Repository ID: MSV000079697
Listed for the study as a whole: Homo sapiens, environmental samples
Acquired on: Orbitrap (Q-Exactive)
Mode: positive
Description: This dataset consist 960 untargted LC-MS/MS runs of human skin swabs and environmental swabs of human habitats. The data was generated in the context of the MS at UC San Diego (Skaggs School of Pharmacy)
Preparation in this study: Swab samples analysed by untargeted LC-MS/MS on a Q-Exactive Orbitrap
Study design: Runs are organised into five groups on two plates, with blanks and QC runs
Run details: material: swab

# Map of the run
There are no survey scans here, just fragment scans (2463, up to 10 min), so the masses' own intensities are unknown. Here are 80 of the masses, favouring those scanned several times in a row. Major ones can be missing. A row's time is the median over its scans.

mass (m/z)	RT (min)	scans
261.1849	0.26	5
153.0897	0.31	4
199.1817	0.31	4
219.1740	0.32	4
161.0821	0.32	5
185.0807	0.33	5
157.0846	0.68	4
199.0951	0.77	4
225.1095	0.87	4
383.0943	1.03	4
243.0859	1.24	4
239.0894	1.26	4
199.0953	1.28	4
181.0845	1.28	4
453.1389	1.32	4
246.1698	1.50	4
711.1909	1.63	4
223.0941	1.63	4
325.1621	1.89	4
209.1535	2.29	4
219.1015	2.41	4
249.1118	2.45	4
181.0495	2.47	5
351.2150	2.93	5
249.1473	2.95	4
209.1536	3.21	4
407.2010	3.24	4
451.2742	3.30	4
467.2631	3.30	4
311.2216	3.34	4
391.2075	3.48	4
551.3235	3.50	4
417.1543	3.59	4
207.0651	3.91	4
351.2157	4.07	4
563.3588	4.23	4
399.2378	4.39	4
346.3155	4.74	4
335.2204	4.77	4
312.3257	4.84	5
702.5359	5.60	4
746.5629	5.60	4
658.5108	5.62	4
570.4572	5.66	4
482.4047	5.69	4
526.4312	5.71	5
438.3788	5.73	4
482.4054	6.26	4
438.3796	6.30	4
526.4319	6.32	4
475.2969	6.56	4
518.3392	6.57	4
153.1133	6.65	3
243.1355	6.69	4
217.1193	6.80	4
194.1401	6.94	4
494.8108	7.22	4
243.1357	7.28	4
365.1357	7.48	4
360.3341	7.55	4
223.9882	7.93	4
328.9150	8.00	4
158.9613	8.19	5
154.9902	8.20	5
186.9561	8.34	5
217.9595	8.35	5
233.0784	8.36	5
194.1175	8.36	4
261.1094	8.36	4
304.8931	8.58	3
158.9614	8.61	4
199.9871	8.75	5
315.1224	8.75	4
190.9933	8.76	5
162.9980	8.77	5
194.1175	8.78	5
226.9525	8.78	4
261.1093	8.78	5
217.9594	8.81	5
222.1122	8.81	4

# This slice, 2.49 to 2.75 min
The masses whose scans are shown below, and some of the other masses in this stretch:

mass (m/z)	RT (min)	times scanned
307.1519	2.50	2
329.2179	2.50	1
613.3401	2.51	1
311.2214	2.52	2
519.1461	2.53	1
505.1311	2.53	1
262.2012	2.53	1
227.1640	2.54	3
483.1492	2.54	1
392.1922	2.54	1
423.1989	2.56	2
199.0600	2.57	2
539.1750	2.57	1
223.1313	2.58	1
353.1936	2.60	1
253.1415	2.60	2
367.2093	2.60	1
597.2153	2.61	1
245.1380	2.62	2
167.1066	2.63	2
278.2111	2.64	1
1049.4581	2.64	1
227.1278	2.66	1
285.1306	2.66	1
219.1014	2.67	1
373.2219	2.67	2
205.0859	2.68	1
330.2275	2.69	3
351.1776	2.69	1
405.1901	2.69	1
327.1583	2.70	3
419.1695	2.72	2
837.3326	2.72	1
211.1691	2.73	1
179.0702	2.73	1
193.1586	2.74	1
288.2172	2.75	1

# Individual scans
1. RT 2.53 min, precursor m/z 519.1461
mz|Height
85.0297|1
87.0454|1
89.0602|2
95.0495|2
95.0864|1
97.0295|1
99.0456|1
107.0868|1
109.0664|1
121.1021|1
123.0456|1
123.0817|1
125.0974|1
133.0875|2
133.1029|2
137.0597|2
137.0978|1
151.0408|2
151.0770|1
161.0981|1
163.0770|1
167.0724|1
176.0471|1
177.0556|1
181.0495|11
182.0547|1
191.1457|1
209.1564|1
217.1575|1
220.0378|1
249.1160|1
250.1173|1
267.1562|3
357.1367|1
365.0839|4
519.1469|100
Likely formula C23H28O12 ([M+Na]+, ion C23H28NaO12+).
Assigned peaks:
- 89.0602: C4H9O2+
- 95.0495: C6H7O+
- 95.0864: C7H11+
- 137.0597: C8H9O2+
- 177.0556: C10H9O3+
- 181.0495: C9H9O4+
- 365.0839: C15H18NaO9+
- 519.1469: precursor

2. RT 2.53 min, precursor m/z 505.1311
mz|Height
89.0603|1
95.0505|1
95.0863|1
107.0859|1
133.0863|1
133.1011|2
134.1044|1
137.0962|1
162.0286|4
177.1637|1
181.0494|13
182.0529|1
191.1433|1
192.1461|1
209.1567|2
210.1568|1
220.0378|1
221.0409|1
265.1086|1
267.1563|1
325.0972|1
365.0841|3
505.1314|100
[M+Na]+ of C22H26O12; a weak lead is 4-Hydroxy-2-methoxyphenol 1-O-(6-O-syringoyl)glucoside, COc1cc(O)ccc1OC1OC(COC(=O)c2cc(OC)c(O)c(OC)c2)C(O)C(O)C1O or something close to it. Class: Tannins.
Possible structures for C22H26O12 [M+Na]+ (probability):
- 0.27 4-Hydroxy-2-methoxyphenol 1-O-(6-O-syringoyl)glucoside, COc1cc(O)ccc1OC1OC(COC(=O)c2cc(OC)c(O)c(OC)c2)C(O)C(O)C1O
- 0.13 COc1cc(OC2OC(COC(=O)c3cc(OC)c(O)c(OC)c3)C(O)C(O)C2O)ccc1O
- 0.60 not listed
Assigned peaks:
- 89.0603: C4H9O2+
- 95.0863: C7H11+
- 107.0859: C8H11+
- 133.0863: C6H13O3+
- 133.1011: C10H13+
- 137.0962: C9H13O+
- 162.0286: C7H7NaO3+•
- 177.1637: C13H21+
- 181.0494: C9H9O4+
- 191.1433: C13H19O+
- 365.0841: C15H18NaO9+
- 505.1314: precursor

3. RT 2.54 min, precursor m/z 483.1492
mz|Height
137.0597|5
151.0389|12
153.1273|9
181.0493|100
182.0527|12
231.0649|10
Comes out with scan 2, and together they fit one molecule, C22H26O12, as [M+Na]+ there and [M+H]+ here. So this ion is probably C22H27O12+.
Possible structures for C22H26O12 [M+H]+ (probability):
- 0.13 COc1cc(OC2OC(COC(=O)c3cc(OC)c(O)c(OC)c3)C(O)C(O)C2O)ccc1O
- 0.07 4-Hydroxy-2-methoxyphenol 1-O-(6-O-syringoyl)glucoside, COc1cc(O)ccc1OC1OC(COC(=O)c2cc(OC)c(O)c(OC)c2)C(O)C(O)C1O
- 0.80 not listed
Assigned peaks:
- 137.0597: C8H9O2+
- 151.0389: C8H7O3+
- 153.1273: C10H17O+
- 181.0493: C9H9O4+
- 231.0649: C13H11O4+

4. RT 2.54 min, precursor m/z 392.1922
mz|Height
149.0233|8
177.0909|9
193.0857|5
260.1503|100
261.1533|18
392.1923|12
Probably not a sample metabolite as such: magnesium adduct ion, MgC16H33N2O5Cl+.

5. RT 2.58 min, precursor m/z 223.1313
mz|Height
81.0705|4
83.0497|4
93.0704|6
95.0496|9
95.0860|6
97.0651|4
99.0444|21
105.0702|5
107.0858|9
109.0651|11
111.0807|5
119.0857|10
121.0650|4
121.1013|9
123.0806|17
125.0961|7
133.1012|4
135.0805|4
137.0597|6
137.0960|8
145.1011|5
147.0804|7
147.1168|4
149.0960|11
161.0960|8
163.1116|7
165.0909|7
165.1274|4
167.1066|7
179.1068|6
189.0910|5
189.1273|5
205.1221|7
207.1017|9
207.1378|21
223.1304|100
Mass differences fit H2O to 205.1221. Low-mass fragments fit 165.1274 C11H17O+, 163.1116 C11H15O+, 147.1168 C11H15+, 145.1011 C11H13+, 137.0960 C9H13O+, 133.1012 C10H13+, 121.0650 C8H9O+, 119.0857 C9H11+, 111.0807 C7H11O+, 109.0651 C7H9O+, 107.0858 C8H11+, 105.0702 C8H9+, 99.0444 C5H7O2+, 97.0651 C6H9O+, 95.0860 C7H11+, 83.0497 C5H7O+, 81.0705 C6H9+.

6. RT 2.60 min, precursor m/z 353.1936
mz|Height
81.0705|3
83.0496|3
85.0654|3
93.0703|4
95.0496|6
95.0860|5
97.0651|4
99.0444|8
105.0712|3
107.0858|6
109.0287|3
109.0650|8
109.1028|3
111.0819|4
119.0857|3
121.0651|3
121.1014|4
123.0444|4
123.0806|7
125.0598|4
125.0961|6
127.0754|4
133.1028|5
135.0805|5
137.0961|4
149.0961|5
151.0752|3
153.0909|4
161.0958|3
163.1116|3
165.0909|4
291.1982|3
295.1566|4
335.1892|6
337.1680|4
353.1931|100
Ion formula probably C17H30NaO6+. This ion alone may not settle the call.
Assigned peaks:
- 81.0705: C6H9+
- 83.0496: C5H7O+
- 85.0654: C5H9O+
- 93.0703: C7H9+
- 95.0496: C6H7O+
- 95.0860: C7H11+
- 97.0651: C6H9O+
- 99.0444: C5H7O2+
- 107.0858: C8H11+
- 109.0287: C6H5O2+
- 109.0650: C7H9O+
- 119.0857: C9H11+
- 121.0651: C8H9O+
- 123.0444: C7H7O2+
- 125.0598: C7H9O2+
- 127.0754: C7H11O2+
- 137.0961: C9H13O+
- 151.0752: C9H11O2+
- 153.0909: C9H13O2+
- 161.0958: C11H13O+
- 163.1116: C11H15O+
- 165.0909: C10H13O2+
- 353.1931: precursor

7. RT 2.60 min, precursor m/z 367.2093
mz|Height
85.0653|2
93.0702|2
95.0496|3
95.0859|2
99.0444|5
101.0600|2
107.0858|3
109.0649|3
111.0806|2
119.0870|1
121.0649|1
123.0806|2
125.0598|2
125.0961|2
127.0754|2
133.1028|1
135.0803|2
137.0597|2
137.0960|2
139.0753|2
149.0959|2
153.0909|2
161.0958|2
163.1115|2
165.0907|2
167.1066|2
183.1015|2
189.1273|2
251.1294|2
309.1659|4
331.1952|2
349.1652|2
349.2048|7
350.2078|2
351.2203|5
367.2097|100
Ion formula probably C18H32NaO6+.
Assigned peaks:
- 85.0653: C5H9O+
- 93.0702: C7H9+
- 95.0496: C6H7O+
- 95.0859: C7H11+
- 99.0444: C5H7O2+
- 101.0600: C5H9O2+
- 107.0858: C8H11+
- 109.0649: C7H9O+
- 111.0806: C7H11O+
- 121.0649: C8H9O+
- 125.0598: C7H9O2+
- 127.0754: C7H11O2+
- 137.0597: C8H9O2+
- 137.0960: C9H13O+
- 139.0753: C8H11O2+
- 153.0909: C9H13O2+
- 161.0958: C11H13O+
- 163.1115: C11H15O+
- 165.0907: C10H13O2+
- 167.1066: C10H15O2+
- 183.1015: C10H15O3+
- 189.1273: C13H17O+
- 367.2097: precursor

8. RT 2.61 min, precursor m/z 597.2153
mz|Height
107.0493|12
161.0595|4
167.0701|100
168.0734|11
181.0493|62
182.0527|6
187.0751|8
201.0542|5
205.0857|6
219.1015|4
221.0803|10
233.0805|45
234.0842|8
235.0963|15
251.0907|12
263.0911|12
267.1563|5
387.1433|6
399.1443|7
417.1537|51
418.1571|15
[M+H]+ of C28H36O14; a weak lead is COc1cc(C(=O)C2COC(c3cc(OC)c(OC4OC(CO)C(O)C(O)C4O)c(OC)c3)C2CO)cc(OC)c1O or something close to it. Class: Lignan glycosides.
Assigned peaks:
- 107.0493: C7H7O+
- 161.0595: C10H9O2+
- 167.0701: C9H11O3+
- 181.0493: C9H9O4+
- 187.0751: C12H11O2+
- 201.0542: C12H9O3+
- 205.0857: C12H13O3+
- 219.1015: C13H15O3+
- 221.0803: C12H13O4+
- 233.0805: C13H13O4+
- 235.0963: C13H15O4+
- 251.0907: C13H15O5+
- 263.0911: C14H15O5+
- 387.1433: C21H23O7+
- 399.1443: C22H23O7+
- 417.1537: C22H25O8+

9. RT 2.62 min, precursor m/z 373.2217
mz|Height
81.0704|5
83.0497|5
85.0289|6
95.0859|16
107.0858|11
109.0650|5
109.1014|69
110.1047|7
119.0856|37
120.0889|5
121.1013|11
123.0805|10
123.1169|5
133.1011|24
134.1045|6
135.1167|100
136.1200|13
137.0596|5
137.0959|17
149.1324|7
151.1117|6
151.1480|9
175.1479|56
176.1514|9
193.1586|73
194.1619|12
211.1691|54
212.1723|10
Likely formula C19H32O7 ([M+H]+, ion C19H33O7+). Class: Fatty Acyls.
Possible structures for C19H32O7 [M+H]+ (probability):
- 0.12 CC1=CC(=O)CC(C)(C)C1CCC(C)OC1OC(CO)C(O)C(O)C1O
- 0.88 not listed
Assigned peaks:
- 81.0704: C6H9+
- 83.0497: C5H7O+
- 85.0289: C4H5O2+
- 95.0859: C7H11+
- 107.0858: C8H11+
- 109.0650: C7H9O+
- 109.1014: C8H13+
- 119.0856: C9H11+
- 123.1169: C9H15+
- 133.1011: C10H13+
- 135.1167: C10H15+
- 137.0596: C8H9O2+
- 137.0959: C9H13O+
- 149.1324: C11H17+
- 151.1117: C10H15O+
- 151.1480: C11H19+
- 175.1479: C13H19+
- 193.1586: C13H21O+
- 211.1691: C13H23O2+

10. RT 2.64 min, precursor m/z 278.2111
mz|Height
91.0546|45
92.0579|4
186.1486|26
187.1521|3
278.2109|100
Likely formula C17H28NO2 ([M]+, ion C17H28NO2+). Class: Benzene and substituted derivatives.
Possible structures for C17H28NO2 [M]+ (probability):
- 0.24 C[N+](C)(CCCCCCCC(=O)O)Cc1ccccc1 (in silico)
- 0.76 not listed
Assigned peaks:
- 91.0546: C7H7+
- 186.1486: C10H20NO2+
- 278.2109: precursor

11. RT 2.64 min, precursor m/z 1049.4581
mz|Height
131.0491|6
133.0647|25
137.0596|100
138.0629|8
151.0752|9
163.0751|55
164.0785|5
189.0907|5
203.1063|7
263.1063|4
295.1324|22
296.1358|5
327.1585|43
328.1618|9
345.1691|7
Ion formula probably C52H73O22+.
Assigned peaks:
- 131.0491: C9H7O+
- 133.0647: C9H9O+
- 137.0596: C8H9O2+
- 151.0752: C9H11O2+
- 163.0751: C10H11O2+
- 189.0907: C12H13O2+
- 203.1063: C13H15O2+
- 263.1063: C18H15O2+
- 295.1324: C19H19O3+
- 327.1585: C20H23O4+
- 345.1691: C20H25O5+

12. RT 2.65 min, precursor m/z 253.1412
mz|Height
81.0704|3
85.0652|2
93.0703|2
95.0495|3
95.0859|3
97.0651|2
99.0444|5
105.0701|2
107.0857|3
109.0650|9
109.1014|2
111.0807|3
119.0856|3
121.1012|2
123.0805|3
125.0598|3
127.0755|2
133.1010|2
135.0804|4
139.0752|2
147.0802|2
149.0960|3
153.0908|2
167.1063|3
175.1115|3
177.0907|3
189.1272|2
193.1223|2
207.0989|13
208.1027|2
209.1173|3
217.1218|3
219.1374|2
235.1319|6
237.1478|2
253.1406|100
Ion formula probably C12H22NaO4+. The call may need more than this one scan.
Assigned peaks:
- 81.0704: C6H9+
- 85.0652: C5H9O+
- 93.0703: C7H9+
- 95.0495: C6H7O+
- 95.0859: C7H11+
- 97.0651: C6H9O+
- 99.0444: C5H7O2+
- 105.0701: C8H9+
- 107.0857: C8H11+
- 109.0650: C7H9O+
- 109.1014: C8H13+
- 111.0807: C7H11O+
- 119.0856: C9H11+
- 125.0598: C7H9O2+
- 127.0755: C7H11O2+
- 133.1010: C10H13+
- 139.0752: C8H11O2+
- 147.0802: C10H11O+
- 153.0908: C9H13O2+
- 167.1063: C10H15O2+
- 175.1115: C12H15O+
- 193.1223: C12H17O2+
- 207.0989: C10H16NaO3+
- 253.1406: precursor

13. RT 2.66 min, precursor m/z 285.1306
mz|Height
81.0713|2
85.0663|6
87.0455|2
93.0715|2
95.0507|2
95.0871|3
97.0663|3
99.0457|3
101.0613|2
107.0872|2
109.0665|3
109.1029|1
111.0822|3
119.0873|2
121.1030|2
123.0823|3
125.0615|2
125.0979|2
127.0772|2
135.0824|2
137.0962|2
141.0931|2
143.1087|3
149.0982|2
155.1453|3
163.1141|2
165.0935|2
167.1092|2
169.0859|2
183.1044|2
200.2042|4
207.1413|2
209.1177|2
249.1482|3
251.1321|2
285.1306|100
Ion formula probably C12H22NaO6+. A better scan would help confirm this.

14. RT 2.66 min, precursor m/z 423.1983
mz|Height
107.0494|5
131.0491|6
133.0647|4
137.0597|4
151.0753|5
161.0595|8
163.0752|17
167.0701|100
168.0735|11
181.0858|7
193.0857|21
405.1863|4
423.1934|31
Formula candidates: C17H31N2O10+, score 0.17.

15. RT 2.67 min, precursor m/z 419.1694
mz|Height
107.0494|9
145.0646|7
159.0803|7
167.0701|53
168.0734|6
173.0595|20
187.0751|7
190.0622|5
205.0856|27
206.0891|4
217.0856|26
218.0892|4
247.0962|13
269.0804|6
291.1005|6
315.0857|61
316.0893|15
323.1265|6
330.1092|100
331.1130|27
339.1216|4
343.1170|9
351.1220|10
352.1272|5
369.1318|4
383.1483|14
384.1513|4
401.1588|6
Likely syringaresinol, COc1cc(C2OCC3C(c4cc(OC)c(O)c(OC)c4)OCC23)cc(OC)c1O or a close isomer (C22H26O8, [M+H]+).
Possible structures for C22H26O8 [M+H]+ (probability):
- 0.44 syringaresinol, COc1cc(C2OCC3C(c4cc(OC)c(O)c(OC)c4)OCC23)cc(OC)c1O
- 0.56 not listed
Assigned peaks:
- 107.0494: C7H7O+
- 145.0646: C10H9O+
- 159.0803: C11H11O+
- 167.0701: C9H11O3+
- 173.0595: C11H9O2+
- 187.0751: C12H11O2+
- 205.0856: C12H13O3+
- 217.0856: C13H13O3+
- 247.0962: C14H15O4+
- 269.0804: C16H13O4+
- 315.0857: C17H15O6+
- 330.1092: C18H18O6+•
- 339.1216: C20H19O5+
- 343.1170: C19H19O6+
- 351.1220: C21H19O5+
- 383.1483: C22H23O6+
- 401.1588: C22H25O7+

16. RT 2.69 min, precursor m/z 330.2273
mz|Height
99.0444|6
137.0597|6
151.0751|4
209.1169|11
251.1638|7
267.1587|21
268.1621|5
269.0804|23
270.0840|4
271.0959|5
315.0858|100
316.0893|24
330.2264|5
Ion formula probably C17H32NO5+. A better scan would help confirm this. Some main peaks are unassigned, so the spectrum may be mixed.

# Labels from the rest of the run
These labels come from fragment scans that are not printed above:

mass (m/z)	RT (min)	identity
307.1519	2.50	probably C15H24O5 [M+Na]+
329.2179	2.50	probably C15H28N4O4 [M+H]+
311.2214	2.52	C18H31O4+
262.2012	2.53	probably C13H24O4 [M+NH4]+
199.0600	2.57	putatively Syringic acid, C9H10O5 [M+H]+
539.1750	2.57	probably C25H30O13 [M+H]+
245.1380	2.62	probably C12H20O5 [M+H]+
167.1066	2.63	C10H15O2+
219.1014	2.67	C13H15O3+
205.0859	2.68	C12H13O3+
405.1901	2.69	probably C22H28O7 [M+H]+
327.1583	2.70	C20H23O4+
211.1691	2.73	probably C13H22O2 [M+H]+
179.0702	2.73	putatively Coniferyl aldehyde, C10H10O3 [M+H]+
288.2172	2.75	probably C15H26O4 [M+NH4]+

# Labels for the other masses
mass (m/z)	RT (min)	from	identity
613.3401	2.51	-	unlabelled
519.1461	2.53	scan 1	probably C23H28O12 [M+Na]+
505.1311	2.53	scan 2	tentatively 4-Hydroxy-2-methoxyphenol 1-O-(6-O-syringoyl)glucoside or an isomer, C22H26O12 [M+Na]+
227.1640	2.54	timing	probably [M+H-H2O]+ of the molecule that gives 262.2012 (C13H24O4)
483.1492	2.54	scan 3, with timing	probably [M+H]+ of the molecule that gives 505.1311 (C22H26O12)
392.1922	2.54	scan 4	probably a magnesium adduct ion
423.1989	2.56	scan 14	unlabelled
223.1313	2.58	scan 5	unlabelled
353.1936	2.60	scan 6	tentatively C17H30NaO6+
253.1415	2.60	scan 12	tentatively C12H22NaO4+
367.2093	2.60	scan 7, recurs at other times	tentatively C18H32NaO6+ (perhaps background, or a peak's tail)
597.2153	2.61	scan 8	tentatively COc1cc(C(=O)C2COC(c3cc(OC)c(OC4OC(CO)C(O)C(O)C4O)c(OC)c3)C2CO)cc(OC)c1O or an isomer, C28H36O14 [M+H]+
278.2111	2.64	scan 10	probably C17H28NO2 [M]+
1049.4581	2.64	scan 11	tentatively C52H73O22+
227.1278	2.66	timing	probably [M+H-H2O]+ of the molecule that gives 245.1380 (C12H20O5)
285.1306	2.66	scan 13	tentatively C12H22NaO6+
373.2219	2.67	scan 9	probably C19H32O7 [M+H]+
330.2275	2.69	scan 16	tentatively C17H32NO5+ (the spectrum may be mixed)
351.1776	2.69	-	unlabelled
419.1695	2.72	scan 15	likely syringaresinol or an isomer, C22H26O8 [M+H]+
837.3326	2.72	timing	probably [2M+H]+ of the molecule that gives 419.1695 (likely syringaresinol or an isomer)
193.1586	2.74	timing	probably [M+H-H2O]+ of the molecule that gives 211.1691 (C13H22O2)

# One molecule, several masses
- At 2.53 min, 2 masses probably come from one molecule, tentatively 4-Hydroxy-2-methoxyphenol 1-O-(6-O-syringoyl)glucoside or an isomer (C22H26O12): 505.1311 [M+Na]+ and 483.1492 [M+H]+.
- At 2.53 min, 2 masses probably come from one molecule, C13H24O4: 262.2012 [M+NH4]+ and 227.1640 [M+H-H2O]+.
- At 2.62 min, 2 masses probably come from one molecule, C12H20O5: 245.1380 [M+H]+ and 227.1278 [M+H-H2O]+.
- At 2.72 min, 2 masses probably come from one molecule, likely syringaresinol or an isomer (C22H26O8): 419.1695 [M+H]+ and 837.3326 [2M+H]+.
- At 2.73 min, 2 masses probably come from one molecule, C13H22O2: 211.1691 [M+H]+ and 193.1586 [M+H-H2O]+.